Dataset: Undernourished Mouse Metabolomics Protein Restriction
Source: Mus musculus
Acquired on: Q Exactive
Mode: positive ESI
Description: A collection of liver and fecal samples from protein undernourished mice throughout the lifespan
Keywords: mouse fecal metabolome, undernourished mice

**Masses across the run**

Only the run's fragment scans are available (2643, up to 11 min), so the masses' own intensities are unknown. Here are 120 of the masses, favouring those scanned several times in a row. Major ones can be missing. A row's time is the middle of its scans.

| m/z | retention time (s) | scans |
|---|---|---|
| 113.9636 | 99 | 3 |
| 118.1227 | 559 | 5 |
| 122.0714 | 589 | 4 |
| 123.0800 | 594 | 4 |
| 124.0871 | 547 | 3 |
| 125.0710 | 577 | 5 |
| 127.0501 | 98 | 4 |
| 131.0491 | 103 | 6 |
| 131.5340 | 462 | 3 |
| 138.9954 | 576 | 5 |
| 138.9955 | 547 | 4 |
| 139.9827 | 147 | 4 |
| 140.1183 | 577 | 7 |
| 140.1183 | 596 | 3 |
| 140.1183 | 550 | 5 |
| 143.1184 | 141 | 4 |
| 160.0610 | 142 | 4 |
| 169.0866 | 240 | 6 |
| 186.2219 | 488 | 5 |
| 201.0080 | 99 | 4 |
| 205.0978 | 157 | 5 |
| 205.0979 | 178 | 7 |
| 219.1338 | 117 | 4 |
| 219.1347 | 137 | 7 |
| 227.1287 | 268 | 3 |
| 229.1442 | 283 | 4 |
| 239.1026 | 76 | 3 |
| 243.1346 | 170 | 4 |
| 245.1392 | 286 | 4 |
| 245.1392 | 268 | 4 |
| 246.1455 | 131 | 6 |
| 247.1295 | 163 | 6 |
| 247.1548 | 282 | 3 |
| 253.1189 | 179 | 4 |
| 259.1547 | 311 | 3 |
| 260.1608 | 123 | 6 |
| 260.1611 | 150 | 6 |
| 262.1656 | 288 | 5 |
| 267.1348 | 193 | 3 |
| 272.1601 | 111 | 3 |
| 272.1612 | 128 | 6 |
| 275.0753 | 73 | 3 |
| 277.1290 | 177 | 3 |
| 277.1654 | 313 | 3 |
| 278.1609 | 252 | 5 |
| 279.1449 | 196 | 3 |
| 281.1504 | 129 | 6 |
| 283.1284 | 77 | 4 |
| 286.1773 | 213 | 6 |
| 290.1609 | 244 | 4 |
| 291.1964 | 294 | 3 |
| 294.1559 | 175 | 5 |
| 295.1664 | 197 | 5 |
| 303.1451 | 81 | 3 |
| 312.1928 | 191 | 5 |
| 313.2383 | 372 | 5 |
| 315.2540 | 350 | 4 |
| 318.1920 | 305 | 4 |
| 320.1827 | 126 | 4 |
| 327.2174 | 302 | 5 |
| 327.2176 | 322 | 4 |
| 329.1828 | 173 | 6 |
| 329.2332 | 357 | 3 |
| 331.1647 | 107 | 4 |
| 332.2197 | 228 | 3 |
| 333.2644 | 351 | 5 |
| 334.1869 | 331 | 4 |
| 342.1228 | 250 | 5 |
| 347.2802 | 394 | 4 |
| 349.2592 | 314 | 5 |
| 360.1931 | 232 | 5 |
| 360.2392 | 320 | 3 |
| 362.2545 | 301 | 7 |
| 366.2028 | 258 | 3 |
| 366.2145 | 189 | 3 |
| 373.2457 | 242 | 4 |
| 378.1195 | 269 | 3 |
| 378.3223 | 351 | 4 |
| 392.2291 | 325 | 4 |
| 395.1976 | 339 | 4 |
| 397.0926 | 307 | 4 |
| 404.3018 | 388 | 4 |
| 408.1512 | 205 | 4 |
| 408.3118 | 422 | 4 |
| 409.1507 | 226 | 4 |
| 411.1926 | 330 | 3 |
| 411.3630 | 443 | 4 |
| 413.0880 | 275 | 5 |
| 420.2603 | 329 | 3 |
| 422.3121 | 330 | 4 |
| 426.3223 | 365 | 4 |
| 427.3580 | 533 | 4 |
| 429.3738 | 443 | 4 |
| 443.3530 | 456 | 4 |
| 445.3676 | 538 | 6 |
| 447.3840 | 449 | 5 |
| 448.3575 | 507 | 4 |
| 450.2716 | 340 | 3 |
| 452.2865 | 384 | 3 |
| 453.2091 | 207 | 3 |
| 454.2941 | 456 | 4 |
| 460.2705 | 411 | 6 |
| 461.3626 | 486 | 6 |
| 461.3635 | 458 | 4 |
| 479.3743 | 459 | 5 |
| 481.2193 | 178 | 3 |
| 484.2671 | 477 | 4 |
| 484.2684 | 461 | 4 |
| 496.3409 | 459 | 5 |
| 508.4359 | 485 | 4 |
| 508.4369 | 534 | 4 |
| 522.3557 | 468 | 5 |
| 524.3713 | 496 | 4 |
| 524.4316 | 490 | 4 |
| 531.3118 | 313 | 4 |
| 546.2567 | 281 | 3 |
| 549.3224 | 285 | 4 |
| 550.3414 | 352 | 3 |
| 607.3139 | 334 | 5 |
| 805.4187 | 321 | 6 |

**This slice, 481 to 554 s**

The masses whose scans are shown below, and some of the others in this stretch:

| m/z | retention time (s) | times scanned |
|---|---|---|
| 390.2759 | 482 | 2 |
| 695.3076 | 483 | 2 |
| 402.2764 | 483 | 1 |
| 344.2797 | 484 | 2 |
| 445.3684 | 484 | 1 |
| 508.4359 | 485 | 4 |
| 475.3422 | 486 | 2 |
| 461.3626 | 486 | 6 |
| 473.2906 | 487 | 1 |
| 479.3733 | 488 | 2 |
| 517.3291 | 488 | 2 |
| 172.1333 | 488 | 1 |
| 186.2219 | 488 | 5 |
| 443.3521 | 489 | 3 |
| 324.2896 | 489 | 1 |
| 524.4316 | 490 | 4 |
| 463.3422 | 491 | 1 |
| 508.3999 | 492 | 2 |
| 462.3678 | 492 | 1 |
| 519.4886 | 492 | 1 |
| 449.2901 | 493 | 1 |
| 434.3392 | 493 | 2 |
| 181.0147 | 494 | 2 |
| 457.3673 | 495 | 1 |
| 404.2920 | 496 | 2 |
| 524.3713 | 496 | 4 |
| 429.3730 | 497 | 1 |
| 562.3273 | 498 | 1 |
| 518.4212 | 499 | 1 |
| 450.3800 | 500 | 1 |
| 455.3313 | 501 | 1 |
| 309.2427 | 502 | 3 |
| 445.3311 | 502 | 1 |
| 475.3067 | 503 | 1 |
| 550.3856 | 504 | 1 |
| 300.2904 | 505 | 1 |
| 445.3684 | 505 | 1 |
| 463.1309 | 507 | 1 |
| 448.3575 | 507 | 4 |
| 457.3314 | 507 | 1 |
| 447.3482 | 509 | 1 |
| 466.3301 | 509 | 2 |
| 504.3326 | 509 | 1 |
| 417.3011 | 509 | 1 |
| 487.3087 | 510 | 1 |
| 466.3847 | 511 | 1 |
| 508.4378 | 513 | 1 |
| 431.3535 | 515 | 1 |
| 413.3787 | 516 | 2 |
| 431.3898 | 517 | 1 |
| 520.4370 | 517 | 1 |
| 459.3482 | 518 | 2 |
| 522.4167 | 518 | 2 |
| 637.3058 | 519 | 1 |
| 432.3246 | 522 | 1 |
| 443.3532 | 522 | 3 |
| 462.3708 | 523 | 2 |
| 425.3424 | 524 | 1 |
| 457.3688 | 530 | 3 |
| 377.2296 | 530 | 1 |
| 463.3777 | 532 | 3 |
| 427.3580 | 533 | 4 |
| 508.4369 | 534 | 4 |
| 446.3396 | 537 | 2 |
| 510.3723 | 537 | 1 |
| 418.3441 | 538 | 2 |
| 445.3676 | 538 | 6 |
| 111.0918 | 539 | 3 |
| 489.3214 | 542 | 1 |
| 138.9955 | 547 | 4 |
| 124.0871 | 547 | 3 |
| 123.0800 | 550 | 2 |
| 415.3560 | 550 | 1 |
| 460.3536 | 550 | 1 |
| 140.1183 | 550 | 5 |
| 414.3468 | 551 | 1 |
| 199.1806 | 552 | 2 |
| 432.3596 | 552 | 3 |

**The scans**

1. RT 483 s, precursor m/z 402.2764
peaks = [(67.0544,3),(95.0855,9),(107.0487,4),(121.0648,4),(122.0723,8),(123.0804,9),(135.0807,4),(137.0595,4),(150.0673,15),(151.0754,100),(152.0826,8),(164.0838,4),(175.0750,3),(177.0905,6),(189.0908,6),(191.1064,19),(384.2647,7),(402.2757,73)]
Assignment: Best formula C23H35N3O3 as [M+H]+; not identified further.
Annotated peaks: 95.0855: C7H11+ | 107.0487: C7H7O+ | 122.0723: C6H8N3+ | 123.0804: C8H11O+ | 135.0807: C9H11O+ | 137.0595: C8H9O2+ | 150.0673: C7H8N3O+ | 151.0754: C9H11O2+ | 152.0826: C7H10N3O+ | 177.0905: C11H13O2+ | 189.0908: C12H13O2+ | 191.1064: C12H15O2+ | 384.2647: C23H34N3O2+ (loss of H2O) | 402.2757: C23H36N3O3+ precursor

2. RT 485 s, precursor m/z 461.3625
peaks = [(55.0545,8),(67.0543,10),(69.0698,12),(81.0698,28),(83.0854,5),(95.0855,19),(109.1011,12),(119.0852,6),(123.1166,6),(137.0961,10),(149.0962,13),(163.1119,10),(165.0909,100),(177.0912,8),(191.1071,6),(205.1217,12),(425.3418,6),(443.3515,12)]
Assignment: Ion formula C29H49O4+; adduct and structure open. Likely class: Prenol lipids.
Annotated peaks: 55.0545: C4H7+ | 67.0543: C5H7+ | 69.0698: C5H9+ | 81.0698: C6H9+ | 83.0854: C6H11+ | 95.0855: C7H11+ | 109.1011: C8H13+ | 119.0852: C9H11+ | 123.1166: C9H15+ | 137.0961: C9H13O+ | 149.0962: C10H13O+ | 163.1119: C11H15O+ | 165.0909: C10H13O2+ | 177.0912: C11H13O2+ | 191.1071: C12H15O2+ | 205.1217: C13H17O2+ | 425.3418: C29H45O2+ (loss of 2 H2O) | 443.3515: C29H47O3+ (loss of H2O)

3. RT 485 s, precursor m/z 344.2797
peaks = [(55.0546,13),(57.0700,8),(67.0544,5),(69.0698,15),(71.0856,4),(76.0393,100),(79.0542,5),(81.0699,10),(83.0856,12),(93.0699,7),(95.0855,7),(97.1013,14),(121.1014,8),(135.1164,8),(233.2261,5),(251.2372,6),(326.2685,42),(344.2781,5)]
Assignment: Ion formula C19H38NO4+; adduct and structure open. Likely class: Carboxylic acids and derivatives.
Annotated peaks: 55.0546: C4H7+ | 57.0700: C4H9+ | 67.0544: C5H7+ | 69.0698: C5H9+ | 76.0393: C2H6NO2+ | 79.0542: C6H7+ | 81.0699: C6H9+ | 83.0856: C6H11+ | 93.0699: C7H9+ | 95.0855: C7H11+ | 97.1013: C7H13+ | 121.1014: C9H13+ | 135.1164: C10H15+ | 233.2261: C17H29+ | 251.2372: C17H31O+ (loss of C2H7NO3) | 326.2685: C19H36NO3+ (loss of H2O) | 344.2781: C19H38NO4+ precursor

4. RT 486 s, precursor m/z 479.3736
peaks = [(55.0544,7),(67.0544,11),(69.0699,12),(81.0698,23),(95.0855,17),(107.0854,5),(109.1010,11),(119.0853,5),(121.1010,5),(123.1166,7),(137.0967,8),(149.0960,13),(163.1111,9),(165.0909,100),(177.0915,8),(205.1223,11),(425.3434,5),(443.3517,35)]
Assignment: Tentatively Cc1c(C)c2c(c(C)c1O)CCC(C)(CCCC(C)CCCC(C)(O)CCC(O)C(C)(C)O)O2 or a related isomer (C29H50O5, [M+H]+). Likely class: Prenol lipids.
Ranked candidates for C29H50O5 [M+H]+: Cc1c(C)c2c(c(C)c1O)CCC(C)(CCCC(C)CCCC(C)(O)CCC(O)C(C)(C)O)O2, p=0.12 | CCC(O)C(O)CCC(C)(O)CCCC(C)CCCC1(C)CCc2c(C)c(O)c(C)c(C)c2O1, p=0.06 | Cc1c(C)c2c(c(C)c1O)CCC(C)(CCCC(CO)CCCC(CO)CCCC(C)CO)O2, p=0.04 | something else, p=0.78
Annotated peaks: 55.0544: C4H7+ | 67.0544: C5H7+ | 69.0699: C5H9+ | 81.0698: C6H9+ | 95.0855: C7H11+ | 107.0854: C8H11+ | 109.1010: C8H13+ | 119.0853: C9H11+ | 121.1010: C9H13+ | 123.1166: C9H15+ | 137.0967: C9H13O+ | 149.0960: C10H13O+ | 163.1111: C11H15O+ | 165.0909: C10H13O2+ | 177.0915: C11H13O2+ | 205.1223: C13H17O2+ | 425.3434: C29H45O2+ (loss of 3 H2O) | 443.3517: C29H47O3+ (loss of 2 H2O)

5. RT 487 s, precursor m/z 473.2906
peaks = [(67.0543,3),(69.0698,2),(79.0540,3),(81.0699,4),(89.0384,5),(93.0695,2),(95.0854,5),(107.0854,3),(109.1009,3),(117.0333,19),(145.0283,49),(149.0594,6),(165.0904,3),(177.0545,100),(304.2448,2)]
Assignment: Ion formula C28H41O6+; adduct and structure open.
Annotated peaks: 81.0699: C6H9+ | 89.0384: C7H5+ | 95.0854: C7H11+ | 117.0333: C8H5O+ | 145.0283: C9H5O2+ | 149.0594: C9H9O2+ | 177.0545: C10H9O3+

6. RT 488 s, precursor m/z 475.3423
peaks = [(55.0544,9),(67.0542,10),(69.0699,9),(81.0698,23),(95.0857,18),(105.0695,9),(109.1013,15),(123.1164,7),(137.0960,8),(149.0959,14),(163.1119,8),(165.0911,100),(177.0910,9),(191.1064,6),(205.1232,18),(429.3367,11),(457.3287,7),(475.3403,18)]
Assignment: Ion formula C29H47O5+; adduct and structure open. Likely class: Prenol lipids.
Annotated peaks: 55.0544: C4H7+ | 67.0542: C5H7+ | 69.0699: C5H9+ | 81.0698: C6H9+ | 95.0857: C7H11+ | 105.0695: C8H9+ | 109.1013: C8H13+ | 123.1164: C9H15+ | 137.0960: C9H13O+ | 149.0959: C10H13O+ | 163.1119: C11H15O+ | 165.0911: C10H13O2+ | 177.0910: C11H13O2+ | 191.1064: C12H15O2+ | 205.1232: C13H17O2+ | 429.3367: C28H45O3+ (loss of CH2O2) | 475.3403: C29H47O5+ precursor

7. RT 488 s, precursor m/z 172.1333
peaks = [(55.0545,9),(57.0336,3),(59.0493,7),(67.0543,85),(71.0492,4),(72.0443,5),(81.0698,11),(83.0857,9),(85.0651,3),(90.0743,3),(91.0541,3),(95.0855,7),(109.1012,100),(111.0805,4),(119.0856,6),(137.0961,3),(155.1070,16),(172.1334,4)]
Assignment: Ion formula C9H18NO2+; adduct and structure open.
Annotated peaks: 55.0545: C4H7+ | 59.0493: C3H7O+ | 67.0543: C5H7+ | 81.0698: C6H9+ (loss of C3H9NO2) | 83.0857: C6H11+ (loss of C3H7NO2) | 95.0855: C7H11+ (loss of C2H7NO2) | 109.1012: C8H13+ (loss of CH5NO2) | 111.0805: C7H11O+ (loss of C2H7NO) | 119.0856: C9H11+ (loss of 2 H2O + NH3) | 155.1070: C9H15O2+ (loss of NH3) | 172.1334: C9H18NO2+ precursor

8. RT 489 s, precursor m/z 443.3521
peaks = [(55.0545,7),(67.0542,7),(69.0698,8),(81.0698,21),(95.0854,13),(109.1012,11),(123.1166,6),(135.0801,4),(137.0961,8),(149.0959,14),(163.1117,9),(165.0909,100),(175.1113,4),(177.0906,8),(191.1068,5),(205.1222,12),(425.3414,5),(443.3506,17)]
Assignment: Elutes with scan 4, and together they fit one molecule, C29H50O5, as [M+H]+ there and [M+H-2H2O]+ here. The ion is then C29H47O3+.
Annotated peaks: 55.0545: C4H7+ | 67.0542: C5H7+ | 69.0698: C5H9+ | 81.0698: C6H9+ | 95.0854: C7H11+ | 109.1012: C8H13+ | 123.1166: C9H15+ | 137.0961: C9H13O+ | 149.0959: C10H13O+ | 163.1117: C11H15O+ | 165.0909: C10H13O2+ | 177.0906: C11H13O2+ | 191.1068: C12H15O2+ | 205.1222: C13H17O2+ | 425.3414: C29H45O2+ (loss of H2O) | 443.3506: C29H47O3+ precursor

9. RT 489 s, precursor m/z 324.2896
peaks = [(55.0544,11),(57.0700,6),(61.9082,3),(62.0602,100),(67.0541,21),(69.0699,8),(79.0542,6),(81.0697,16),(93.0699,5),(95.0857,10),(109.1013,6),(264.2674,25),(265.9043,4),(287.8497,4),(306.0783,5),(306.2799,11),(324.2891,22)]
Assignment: N-acylethanolamine; NAE 18:2; C20H37NO2; [M+H]+.
Annotated peaks: 55.0544: C4H7+ | 57.0700: C4H9+ | 62.0602: C2H8NO+ | 67.0541: C5H7+ | 69.0699: C5H9+ | 79.0542: C6H7+ | 81.0697: C6H9+ | 93.0699: C7H9+ | 95.0857: C7H11+ | 109.1013: C8H13+ | 306.2799: C20H36NO+ (loss of H2O) | 324.2891: C20H38NO2+ precursor

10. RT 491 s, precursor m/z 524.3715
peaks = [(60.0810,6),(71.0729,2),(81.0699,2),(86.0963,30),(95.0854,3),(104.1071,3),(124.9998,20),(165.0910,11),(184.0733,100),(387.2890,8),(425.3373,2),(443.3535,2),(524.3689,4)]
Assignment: [M+H]+ of LPC 18:0, C26H54NO7P (rule-based lipid annotation).
Annotated peaks: 60.0810: C3H10N+ | 86.0963: C5H12N+ | 124.9998: C2H6O4P+ | 165.0910: C10H13O2+ | 184.0733: C5H15NO4P+ | 387.2890: C25H39O3+ | 524.3689: C26H55NO7P+ precursor

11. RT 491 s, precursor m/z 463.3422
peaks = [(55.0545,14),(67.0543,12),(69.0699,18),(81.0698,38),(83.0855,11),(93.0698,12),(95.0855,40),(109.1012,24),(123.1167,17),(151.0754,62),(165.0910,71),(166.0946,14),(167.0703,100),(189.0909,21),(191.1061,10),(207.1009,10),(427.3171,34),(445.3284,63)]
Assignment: Ion formula C28H47O5+; adduct and structure open. Likely class: Prenol lipids.
Annotated peaks: 55.0545: C4H7+ | 67.0543: C5H7+ | 69.0699: C5H9+ | 81.0698: C6H9+ | 83.0855: C6H11+ | 93.0698: C7H9+ | 95.0855: C7H11+ | 109.1012: C8H13+ | 123.1167: C9H15+ | 151.0754: C9H11O2+ | 165.0910: C10H13O2+ | 167.0703: C9H11O3+ | 189.0909: C12H13O2+ | 191.1061: C12H15O2+

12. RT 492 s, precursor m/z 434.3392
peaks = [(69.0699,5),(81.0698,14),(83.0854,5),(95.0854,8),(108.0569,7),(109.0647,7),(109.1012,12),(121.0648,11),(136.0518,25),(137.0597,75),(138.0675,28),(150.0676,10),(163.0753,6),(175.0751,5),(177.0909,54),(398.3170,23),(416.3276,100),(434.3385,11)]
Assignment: Level 4: C25H43N3O3 | [M+H]+.
Annotated peaks: 69.0699: C5H9+ | 81.0698: C6H9+ | 83.0854: C6H11+ | 95.0854: C7H11+ | 109.0647: C7H9O+ | 109.1012: C8H13+ | 121.0648: C8H9O+ | 136.0518: C8H8O2+• | 137.0597: C8H9O2+ | 138.0675: C8H10O2+• | 150.0676: C9H10O2+• | 163.0753: C10H11O2+ | 175.0751: C11H11O2+ | 177.0909: C11H13O2+ | 398.3170: C25H40N3O+ (loss of 2 H2O) | 416.3276: C25H42N3O2+ (loss of H2O) | 434.3385: C25H44N3O3+ precursor

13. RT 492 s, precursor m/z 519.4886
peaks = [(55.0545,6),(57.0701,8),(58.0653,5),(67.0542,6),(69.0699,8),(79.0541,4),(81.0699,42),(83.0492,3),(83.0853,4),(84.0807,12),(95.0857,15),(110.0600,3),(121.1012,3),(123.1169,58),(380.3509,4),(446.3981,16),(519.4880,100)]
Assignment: Ion C33H63N2O2+, likely [M+H]+ of C33H62N2O2; structure open.
Ranked candidates for C33H62N2O2 [M+H]+: CCCCCCCCCCCCCCCCCCCCC1CC(=O)N(C2CC(C)(C)NC(C)(C)C2)C1=O (in silico), p=0.19 | CCCCCCCCCCC1(CCCCCCCCCC)CC(=O)N(C2CC(C)(C)NC(C)(C)C2)C1=O, p=0.05 | something else, p=0.76
Annotated peaks: 55.0545: C4H7+ | 57.0701: C4H9+ | 58.0653: C3H8N+ | 67.0542: C5H7+ | 69.0699: C5H9+ | 79.0541: C6H7+ | 81.0699: C6H9+ | 83.0492: C5H7O+ | 83.0853: C6H11+ | 84.0807: C5H10N+ | 95.0857: C7H11+ | 110.0600: C6H8NO+ | 121.1012: C9H13+ | 123.1169: C9H15+ | 446.3981: C29H52NO2+ (loss of C4H11N) | 519.4880: C33H63N2O2+ precursor

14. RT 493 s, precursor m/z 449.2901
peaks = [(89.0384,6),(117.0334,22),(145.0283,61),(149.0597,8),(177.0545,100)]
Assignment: Ion C26H41O6+, likely [M+H]+ of C26H40O6; structure open. Likely class: Cinnamic acids and derivatives.
Ranked candidates for C26H40O6 [M+H]+: 16-feruloyloxypalmitic acid, COc1cc(C=CC(=O)OCCCCCCCCCCCCCCCC(=O)O)ccc1O, p=0.48 | COC(=O)CCCCCCCCCCCCCCOC(=O)C=Cc1ccc(O)c(OC)c1 (in silico), p=0.03 | something else, p=0.49
Annotated peaks: 89.0384: C7H5+ | 117.0334: C8H5O+ | 145.0283: C9H5O2+ | 149.0597: C9H9O2+ | 177.0545: C10H9O3+

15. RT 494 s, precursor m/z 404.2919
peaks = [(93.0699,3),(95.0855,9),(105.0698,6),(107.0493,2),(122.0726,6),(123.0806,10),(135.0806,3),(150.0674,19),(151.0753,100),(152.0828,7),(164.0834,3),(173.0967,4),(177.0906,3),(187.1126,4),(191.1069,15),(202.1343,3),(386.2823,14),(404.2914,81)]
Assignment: Best formula C23H37N3O3 as [M+H]+; not identified further.
Annotated peaks: 95.0855: C7H11+ | 105.0698: C8H9+ | 123.0806: C8H11O+ | 151.0753: C9H11O2+ | 152.0828: C7H10N3O+ | 173.0967: C12H13O+ | 187.1126: C13H15O+ | 191.1069: C12H15O2+ | 386.2823: C23H36N3O2+ (loss of H2O) | 404.2914: C23H38N3O3+ precursor

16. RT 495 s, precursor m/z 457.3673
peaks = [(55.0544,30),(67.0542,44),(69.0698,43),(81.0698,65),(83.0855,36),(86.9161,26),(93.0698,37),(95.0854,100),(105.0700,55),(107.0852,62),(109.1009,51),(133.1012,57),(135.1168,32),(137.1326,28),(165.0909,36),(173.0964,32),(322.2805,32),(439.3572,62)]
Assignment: Ion formula probably C30H49O3+.
Annotated peaks: 55.0544: C4H7+ | 67.0542: C5H7+ | 69.0698: C5H9+ | 81.0698: C6H9+ | 83.0855: C6H11+ | 93.0698: C7H9+ | 95.0854: C7H11+ | 105.0700: C8H9+ | 107.0852: C8H11+ | 109.1009: C8H13+ | 133.1012: C10H13+ | 135.1168: C10H15+ | 137.1326: C10H17+ | 165.0909: C10H13O2+ | 173.0964: C12H13O+ | 439.3572: C30H47O2+ (loss of H2O)

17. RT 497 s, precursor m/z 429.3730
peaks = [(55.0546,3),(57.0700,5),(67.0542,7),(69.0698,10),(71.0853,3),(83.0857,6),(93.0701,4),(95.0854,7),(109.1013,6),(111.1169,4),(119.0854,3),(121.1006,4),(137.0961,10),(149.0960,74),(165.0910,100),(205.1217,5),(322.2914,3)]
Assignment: Ion formula C29H49O2+; adduct and structure open. Likely class: Prenol lipids.
Annotated peaks: 57.0700: C4H9+ | 67.0542: C5H7+ | 69.0698: C5H9+ | 83.0857: C6H11+ | 93.0701: C7H9+ | 95.0854: C7H11+ | 109.1013: C8H13+ | 137.0961: C9H13O+ | 149.0960: C10H13O+ | 165.0910: C10H13O2+ | 205.1217: C13H17O2+

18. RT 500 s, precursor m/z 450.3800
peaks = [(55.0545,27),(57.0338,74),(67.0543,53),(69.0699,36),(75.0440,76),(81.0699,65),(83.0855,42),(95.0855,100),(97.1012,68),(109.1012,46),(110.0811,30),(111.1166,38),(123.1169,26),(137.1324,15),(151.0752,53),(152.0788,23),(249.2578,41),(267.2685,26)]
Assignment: Ion C24H52NO6+, likely [M+NH4]+ of C24H48O6; structure open. Likely class: Fatty Acyls.
Annotated peaks: 55.0545: C4H7+ | 57.0338: C3H5O+ | 67.0543: C5H7+ | 69.0699: C5H9+ | 75.0440: C3H7O2+ | 81.0699: C6H9+ | 83.0855: C6H11+ | 95.0855: C7H11+ | 97.1012: C7H13+ | 109.1012: C8H13+ | 111.1166: C8H15+ | 123.1169: C9H15+ | 137.1324: C10H17+ | 151.0752: C9H11O2+

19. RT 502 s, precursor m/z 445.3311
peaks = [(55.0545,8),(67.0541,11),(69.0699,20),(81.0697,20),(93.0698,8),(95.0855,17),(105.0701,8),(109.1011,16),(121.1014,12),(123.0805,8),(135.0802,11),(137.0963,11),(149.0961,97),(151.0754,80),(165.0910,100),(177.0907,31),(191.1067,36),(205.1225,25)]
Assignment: Ion formula C28H45O4+; adduct and structure open. Likely class: Prenol lipids.
Annotated peaks: 55.0545: C4H7+ | 67.0541: C5H7+ | 69.0699: C5H9+ | 81.0697: C6H9+ | 93.0698: C7H9+ | 95.0855: C7H11+ | 105.0701: C8H9+ | 109.1011: C8H13+ | 121.1014: C9H13+ | 123.0805: C8H11O+ | 135.0802: C9H11O+ | 137.0963: C9H13O+ | 149.0961: C10H13O+ | 151.0754: C9H11O2+ | 165.0910: C10H13O2+ | 177.0907: C11H13O2+ | 191.1067: C12H15O2+ | 205.1225: C13H17O2+

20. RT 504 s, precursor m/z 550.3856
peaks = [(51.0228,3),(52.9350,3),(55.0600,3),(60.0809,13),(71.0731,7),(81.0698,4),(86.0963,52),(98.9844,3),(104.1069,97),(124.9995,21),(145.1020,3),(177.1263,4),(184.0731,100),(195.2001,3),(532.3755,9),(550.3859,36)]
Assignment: LPC 20:1, C28H56NO7P, [M+H]+; lysophosphatidylcholine by its class-specific fragments.
Annotated peaks: 60.0809: C3H10N+ | 86.0963: C5H12N+ | 104.1069: C5H14NO+ | 124.9995: C2H6O4P+ | 184.0731: C5H15NO4P+ | 532.3755: C28H55NO6P+ (loss of H2O) | 550.3859: C28H57NO7P+ precursor

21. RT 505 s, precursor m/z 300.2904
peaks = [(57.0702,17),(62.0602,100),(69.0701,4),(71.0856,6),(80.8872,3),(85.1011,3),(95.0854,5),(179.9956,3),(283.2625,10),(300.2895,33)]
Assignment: Palmitoylethanolamide, C18H37NO2, [M+H]+, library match (level 2). SMILES CCCCCCCCCCCCCCCC(=O)NCCO Chain, branch and double-bond positions are not determined.
Annotated peaks: 57.0702: C4H9+ | 62.0602: C2H8NO+ | 69.0701: C5H9+ | 71.0856: C5H11+ | 85.1011: C6H13+ | 95.0854: C7H11+ | 283.2625: C18H35O2+ (loss of NH3) | 300.2895: C18H38NO2+ precursor

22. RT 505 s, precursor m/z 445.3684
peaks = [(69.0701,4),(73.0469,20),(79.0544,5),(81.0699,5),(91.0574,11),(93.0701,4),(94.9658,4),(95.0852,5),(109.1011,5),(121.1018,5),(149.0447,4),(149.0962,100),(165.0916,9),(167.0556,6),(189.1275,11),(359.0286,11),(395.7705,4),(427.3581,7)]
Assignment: Ion formula C29H49O3+; adduct and structure open. Likely class: Prenol lipids.
Ranked candidates for C29H48O3 [M+H]+: Cc1cc(C)c2c(c1C)OC(C)(CCCC(C)CCCC(C)CCCC(C)C(=O)O)CC2 (in silico), p=0.12 | something else, p=0.88
Annotated peaks: 69.0701: C5H9+ | 79.0544: C6H7+ | 81.0699: C6H9+ | 93.0701: C7H9+ | 95.0852: C7H11+ | 109.1011: C8H13+ | 121.1018: C9H13+ | 149.0962: C10H13O+ | 165.0916: C10H13O2+ | 189.1275: C13H17O+ | 427.3581: C29H47O2+ (loss of H2O)

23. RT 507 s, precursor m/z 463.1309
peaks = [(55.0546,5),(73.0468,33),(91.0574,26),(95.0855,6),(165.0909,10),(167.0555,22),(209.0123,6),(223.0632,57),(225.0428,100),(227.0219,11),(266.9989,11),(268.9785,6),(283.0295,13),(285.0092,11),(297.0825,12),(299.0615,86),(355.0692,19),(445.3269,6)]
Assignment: Reads as siloxane background ion.

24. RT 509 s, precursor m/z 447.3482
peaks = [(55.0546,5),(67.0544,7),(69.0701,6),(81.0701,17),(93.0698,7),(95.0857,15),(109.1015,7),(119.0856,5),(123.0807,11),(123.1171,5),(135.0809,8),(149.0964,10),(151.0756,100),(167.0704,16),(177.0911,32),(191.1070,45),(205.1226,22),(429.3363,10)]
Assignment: Ion formula C28H47O4+; adduct and structure open. Likely class: Prenol lipids.
Annotated peaks: 55.0546: C4H7+ | 67.0544: C5H7+ | 69.0701: C5H9+ | 81.0701: C6H9+ | 93.0698: C7H9+ | 95.0857: C7H11+ | 109.1015: C8H13+ | 119.0856: C9H11+ | 123.0807: C8H11O+ | 123.1171: C9H15+ | 135.0809: C9H11O+ | 149.0964: C10H13O+ | 151.0756: C9H11O2+ | 167.0704: C9H11O3+ | 177.0911: C11H13O2+ | 191.1070: C12H15O2+ | 205.1226: C13H17O2+ | 429.3363: C28H45O3+ (loss of H2O)

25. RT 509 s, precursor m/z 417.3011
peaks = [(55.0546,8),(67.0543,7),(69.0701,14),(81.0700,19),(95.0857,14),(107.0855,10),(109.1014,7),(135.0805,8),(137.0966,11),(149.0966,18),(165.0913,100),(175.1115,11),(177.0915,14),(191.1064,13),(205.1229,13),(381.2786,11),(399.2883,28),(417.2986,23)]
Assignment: Ion formula C26H41O4+; adduct and structure open.
Annotated peaks: 55.0546: C4H7+ | 67.0543: C5H7+ | 69.0701: C5H9+ | 81.0700: C6H9+ | 95.0857: C7H11+ | 107.0855: C8H11+ | 109.1014: C8H13+ | 135.0805: C9H11O+ | 137.0966: C9H13O+ | 149.0966: C10H13O+ | 165.0913: C10H13O2+ | 175.1115: C12H15O+ | 177.0915: C11H13O2+ | 191.1064: C12H15O2+ | 205.1229: C13H17O2+ | 381.2786: C26H37O2+ (loss of 2 H2O) | 399.2883: C26H39O3+ (loss of H2O) | 417.2986: C26H41O4+ precursor

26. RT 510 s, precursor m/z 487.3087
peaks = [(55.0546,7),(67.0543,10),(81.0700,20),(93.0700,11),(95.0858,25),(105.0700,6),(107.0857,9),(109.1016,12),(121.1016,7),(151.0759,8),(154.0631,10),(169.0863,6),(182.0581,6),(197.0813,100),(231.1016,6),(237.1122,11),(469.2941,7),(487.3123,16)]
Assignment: Ion formula C29H43O6+; adduct and structure open. Likely class: Prenol lipids.
Annotated peaks: 55.0546: C4H7+ | 67.0543: C5H7+ | 81.0700: C6H9+ | 93.0700: C7H9+ | 95.0858: C7H11+ | 105.0700: C8H9+ | 107.0857: C8H11+ | 109.1016: C8H13+ | 121.1016: C9H13+ | 151.0759: C9H11O2+ | 154.0631: C8H10O3+• | 169.0863: C9H13O3+ | 197.0813: C10H13O4+ | 231.1016: C14H15O3+ | 237.1122: C13H17O4+ | 469.2941: C29H41O5+ (loss of H2O)

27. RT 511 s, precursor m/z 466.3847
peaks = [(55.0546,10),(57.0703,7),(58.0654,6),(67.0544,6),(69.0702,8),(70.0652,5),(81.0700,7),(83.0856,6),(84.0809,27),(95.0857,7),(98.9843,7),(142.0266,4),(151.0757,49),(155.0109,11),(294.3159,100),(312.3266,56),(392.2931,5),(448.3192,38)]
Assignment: Low-mass fragments fit 95.0857 C7H11+, 84.0809 C5H10N+, 83.0856 C6H11+, 81.0700 C6H9+, 69.0702 C5H9+, 67.0544 C5H7+, 58.0654 C3H8N+, 57.0703 C4H9+, 55.0546 C4H7+. Commonly read as 84.0809 (lysine or pipecolate immonium), though other structures fit.

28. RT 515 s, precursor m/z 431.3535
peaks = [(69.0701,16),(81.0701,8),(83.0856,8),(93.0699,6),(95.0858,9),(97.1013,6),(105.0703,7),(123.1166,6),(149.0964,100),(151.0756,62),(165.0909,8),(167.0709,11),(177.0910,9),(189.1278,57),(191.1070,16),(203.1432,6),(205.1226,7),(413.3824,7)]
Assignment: Ion formula C28H47O3+; adduct and structure open.
Annotated peaks: 69.0701: C5H9+ | 81.0701: C6H9+ | 83.0856: C6H11+ | 93.0699: C7H9+ | 95.0858: C7H11+ | 97.1013: C7H13+ | 105.0703: C8H9+ | 123.1166: C9H15+ | 149.0964: C10H13O+ | 151.0756: C9H11O2+ | 165.0909: C10H13O2+ | 167.0709: C9H11O3+ | 177.0910: C11H13O2+ | 189.1278: C13H17O+ | 191.1070: C12H15O2+ | 203.1432: C14H19O+ | 205.1226: C13H17O2+

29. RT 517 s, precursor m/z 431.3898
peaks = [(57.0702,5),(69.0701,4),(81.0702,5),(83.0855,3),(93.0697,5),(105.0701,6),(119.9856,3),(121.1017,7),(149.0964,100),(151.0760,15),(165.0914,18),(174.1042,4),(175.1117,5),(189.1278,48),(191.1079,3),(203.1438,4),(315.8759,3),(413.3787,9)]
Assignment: Ion formula C29H51O2+; adduct and structure open. Likely class: Prenol lipids.
Annotated peaks: 57.0702: C4H9+ | 81.0702: C6H9+ | 93.0697: C7H9+ | 105.0701: C8H9+ | 121.1017: C9H13+ | 149.0964: C10H13O+ | 151.0760: C9H11O2+ | 165.0914: C10H13O2+ | 175.1117: C12H15O+ | 189.1278: C13H17O+ | 413.3787: C29H49O+ (loss of H2O)

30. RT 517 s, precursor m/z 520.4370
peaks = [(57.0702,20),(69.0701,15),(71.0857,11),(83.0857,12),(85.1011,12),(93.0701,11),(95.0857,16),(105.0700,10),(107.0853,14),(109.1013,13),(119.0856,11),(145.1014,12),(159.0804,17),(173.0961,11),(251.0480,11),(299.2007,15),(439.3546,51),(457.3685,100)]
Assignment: Ion C32H58NO4+, likely [M+NH4]+ of C32H54O4; structure open.
Ranked candidates for C32H54O4 [M+NH4]+: diethyl 3,5-didecylbenzene-1,2-dicarboxylate, CCCCCCCCCCc1cc(CCCCCCCCCC)c(C(=O)OCC)c(C(=O)OCC)c1, p=0.14 | something else, p=0.86
Annotated peaks: 57.0702: C4H9+ | 69.0701: C5H9+ | 71.0857: C5H11+ | 83.0857: C6H11+ | 85.1011: C6H13+ | 93.0701: C7H9+ | 95.0857: C7H11+ | 105.0700: C8H9+ | 107.0853: C8H11+ | 109.1013: C8H13+ | 119.0856: C9H11+ | 145.1014: C11H13+ | 159.0804: C11H11O+ | 173.0961: C12H13O+ | 457.3685: C30H49O3+

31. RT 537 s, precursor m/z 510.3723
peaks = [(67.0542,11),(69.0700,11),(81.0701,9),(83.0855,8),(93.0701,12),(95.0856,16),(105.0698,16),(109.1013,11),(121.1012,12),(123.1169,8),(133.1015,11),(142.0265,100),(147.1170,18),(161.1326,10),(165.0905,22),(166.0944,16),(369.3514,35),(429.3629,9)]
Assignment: C29H52NO4P, [M+H]+: CC(C)CCCC(C)C1CCC2C3CC=C4CC(OP(=O)(O)OCCN)CCC4(C)C3CCC12C or an isomer (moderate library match).
Annotated peaks: 67.0542: C5H7+ | 69.0700: C5H9+ | 81.0701: C6H9+ | 83.0855: C6H11+ | 93.0701: C7H9+ | 95.0856: C7H11+ | 105.0698: C8H9+ | 109.1013: C8H13+ | 121.1012: C9H13+ | 123.1169: C9H15+ | 133.1015: C10H13+ | 142.0265: C2H9NO4P+ | 147.1170: C11H15+ | 161.1326: C12H17+ | 369.3514: C27H45+

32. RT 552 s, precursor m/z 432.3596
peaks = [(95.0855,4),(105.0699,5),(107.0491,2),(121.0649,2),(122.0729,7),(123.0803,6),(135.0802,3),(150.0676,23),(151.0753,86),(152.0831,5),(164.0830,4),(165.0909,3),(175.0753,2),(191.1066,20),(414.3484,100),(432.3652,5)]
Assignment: Ion C26H46N3O2+; neutral C26H45N3O2, RDBE 6; structure open.
Annotated peaks: 95.0855: C7H11+ | 105.0699: C8H9+ | 123.0803: C8H11O+ | 150.0676: C9H10O2+• | 151.0753: C9H11O2+ | 191.1066: C12H15O2+ | 414.3484: C26H44N3O+ (loss of H2O)

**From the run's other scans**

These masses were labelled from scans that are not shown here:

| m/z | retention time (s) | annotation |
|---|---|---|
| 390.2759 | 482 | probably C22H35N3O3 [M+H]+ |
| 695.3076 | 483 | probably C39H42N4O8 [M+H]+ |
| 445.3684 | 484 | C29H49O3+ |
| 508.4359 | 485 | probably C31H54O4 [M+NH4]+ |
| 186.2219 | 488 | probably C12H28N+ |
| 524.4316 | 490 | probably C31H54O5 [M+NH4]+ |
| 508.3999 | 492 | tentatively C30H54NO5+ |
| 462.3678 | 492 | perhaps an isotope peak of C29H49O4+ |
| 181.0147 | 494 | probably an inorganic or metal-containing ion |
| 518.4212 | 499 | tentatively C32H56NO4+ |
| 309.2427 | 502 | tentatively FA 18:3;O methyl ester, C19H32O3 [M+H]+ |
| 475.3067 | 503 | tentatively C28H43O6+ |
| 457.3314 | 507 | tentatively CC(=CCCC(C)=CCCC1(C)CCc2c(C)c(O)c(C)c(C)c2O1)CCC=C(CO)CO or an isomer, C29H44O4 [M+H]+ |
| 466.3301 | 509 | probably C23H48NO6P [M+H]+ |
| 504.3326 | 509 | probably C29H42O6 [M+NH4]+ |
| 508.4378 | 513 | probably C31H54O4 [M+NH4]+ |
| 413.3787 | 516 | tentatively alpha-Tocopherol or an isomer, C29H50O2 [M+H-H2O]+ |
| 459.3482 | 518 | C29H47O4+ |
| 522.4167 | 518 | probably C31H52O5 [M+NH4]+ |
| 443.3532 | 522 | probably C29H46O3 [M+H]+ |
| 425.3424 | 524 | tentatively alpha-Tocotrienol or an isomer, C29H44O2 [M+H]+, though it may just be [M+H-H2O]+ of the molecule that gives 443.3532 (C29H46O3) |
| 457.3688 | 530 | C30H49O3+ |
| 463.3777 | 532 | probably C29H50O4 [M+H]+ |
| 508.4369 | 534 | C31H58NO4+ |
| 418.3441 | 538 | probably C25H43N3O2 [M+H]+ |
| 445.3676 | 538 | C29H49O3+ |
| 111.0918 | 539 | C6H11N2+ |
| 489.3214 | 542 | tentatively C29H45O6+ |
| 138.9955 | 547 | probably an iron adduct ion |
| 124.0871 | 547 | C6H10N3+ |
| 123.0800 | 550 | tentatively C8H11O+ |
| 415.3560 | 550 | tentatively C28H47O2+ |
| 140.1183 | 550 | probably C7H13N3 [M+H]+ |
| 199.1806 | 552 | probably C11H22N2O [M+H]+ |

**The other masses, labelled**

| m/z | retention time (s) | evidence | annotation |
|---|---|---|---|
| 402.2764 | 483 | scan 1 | probably C23H35N3O3 [M+H]+ |
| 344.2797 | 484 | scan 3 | C19H38NO4+ |
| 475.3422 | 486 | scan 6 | C29H47O5+ |
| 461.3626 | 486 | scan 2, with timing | probably [M+H-H2O]+ of the molecule that gives 479.3733 (C29H50O5) |
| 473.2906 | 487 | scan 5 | C28H41O6+ |
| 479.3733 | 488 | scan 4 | tentatively Cc1c(C)c2c(c(C)c1O)CCC(C)(CCCC(C)CCCC(C)(O)CCC(O)C(C)(C)O)O2 or an isomer, C29H50O5 [M+H]+ |
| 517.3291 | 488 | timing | probably [M+K]+ of the molecule that gives 479.3733 (C29H50O5) |
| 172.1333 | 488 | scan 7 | C9H18NO2+ |
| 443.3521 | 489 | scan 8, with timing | probably [M+H-2H2O]+ of the molecule that gives 479.3733 (C29H50O5) |
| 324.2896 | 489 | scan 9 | NAE 18:2, C20H37NO2 [M+H]+ |
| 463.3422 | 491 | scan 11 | C28H47O5+ |
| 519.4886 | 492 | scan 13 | probably C33H62N2O2 [M+H]+ |
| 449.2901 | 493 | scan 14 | probably C26H40O6 [M+H]+ |
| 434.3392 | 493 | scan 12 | probably C25H43N3O3 [M+H]+ |
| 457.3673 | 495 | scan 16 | tentatively C30H49O3+ |
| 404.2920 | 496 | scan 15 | probably C23H37N3O3 [M+H]+ |
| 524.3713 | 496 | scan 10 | LPC 18:0, C26H54NO7P [M+H]+ |
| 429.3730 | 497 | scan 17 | C29H49O2+ |
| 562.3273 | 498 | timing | probably [M+K]+ of the molecule that gives 524.3713 (LPC 18:0) |
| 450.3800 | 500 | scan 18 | probably C24H48O6 [M+NH4]+ |
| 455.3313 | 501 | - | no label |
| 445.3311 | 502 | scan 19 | C28H45O4+ |
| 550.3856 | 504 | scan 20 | LPC 20:1, C28H56NO7P [M+H]+ |
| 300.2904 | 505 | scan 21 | putatively Palmitoylethanolamide or an isomer, C18H37NO2 [M+H]+ |
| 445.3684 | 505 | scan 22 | C29H49O3+ |
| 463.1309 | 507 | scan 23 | probably a siloxane background ion |
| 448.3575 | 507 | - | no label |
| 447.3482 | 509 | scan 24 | C28H47O4+ |
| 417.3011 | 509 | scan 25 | C26H41O4+ |
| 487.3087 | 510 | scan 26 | C29H43O6+ |
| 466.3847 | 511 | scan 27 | no label |
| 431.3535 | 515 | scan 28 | C28H47O3+ |
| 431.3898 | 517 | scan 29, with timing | probably [M+H]+ of the molecule that gives 413.3787 (tentatively alpha-Tocopherol or an isomer) |
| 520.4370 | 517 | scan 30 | probably C32H54O4 [M+NH4]+ |
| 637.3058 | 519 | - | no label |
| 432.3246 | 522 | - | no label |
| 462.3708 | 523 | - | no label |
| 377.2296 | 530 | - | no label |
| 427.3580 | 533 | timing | probably [M+H-2H2O]+ of the molecule that gives 463.3777 (C29H50O4) |
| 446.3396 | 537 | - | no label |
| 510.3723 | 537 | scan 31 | tentatively CC(C)CCCC(C)C1CCC2C3CC=C4CC(OP(=O)(O)OCCN)CCC4(C)C3CCC12C or an isomer, C29H52NO4P [M+H]+ |
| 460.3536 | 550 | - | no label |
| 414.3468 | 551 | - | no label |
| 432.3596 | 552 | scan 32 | C26H46N3O2+ |

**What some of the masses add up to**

- At 488 s, 4 masses probably come from one molecule, tentatively Cc1c(C)c2c(c(C)c1O)CCC(C)(CCCC(C)CCCC(C)(O)CCC(O)C(C)(C)O)O2 or an isomer (C29H50O5): 479.3733 [M+H]+, 517.3291 [M+K]+, 461.3626 [M+H-H2O]+ and 443.3521 [M+H-2H2O]+.
- At 496 s, 2 masses probably come from one molecule, LPC 18:0 (C26H54NO7P): 524.3713 [M+H]+ and 562.3273 [M+K]+.
- At 516 s, 2 masses probably come from one molecule, tentatively alpha-Tocopherol or an isomer (C29H50O2): 413.3787 [M+H-H2O]+ and 431.3898 [M+H]+.
- At 532 s, 2 masses probably come from one molecule, C29H50O4: 463.3777 [M+H]+ and 427.3580 [M+H-2H2O]+.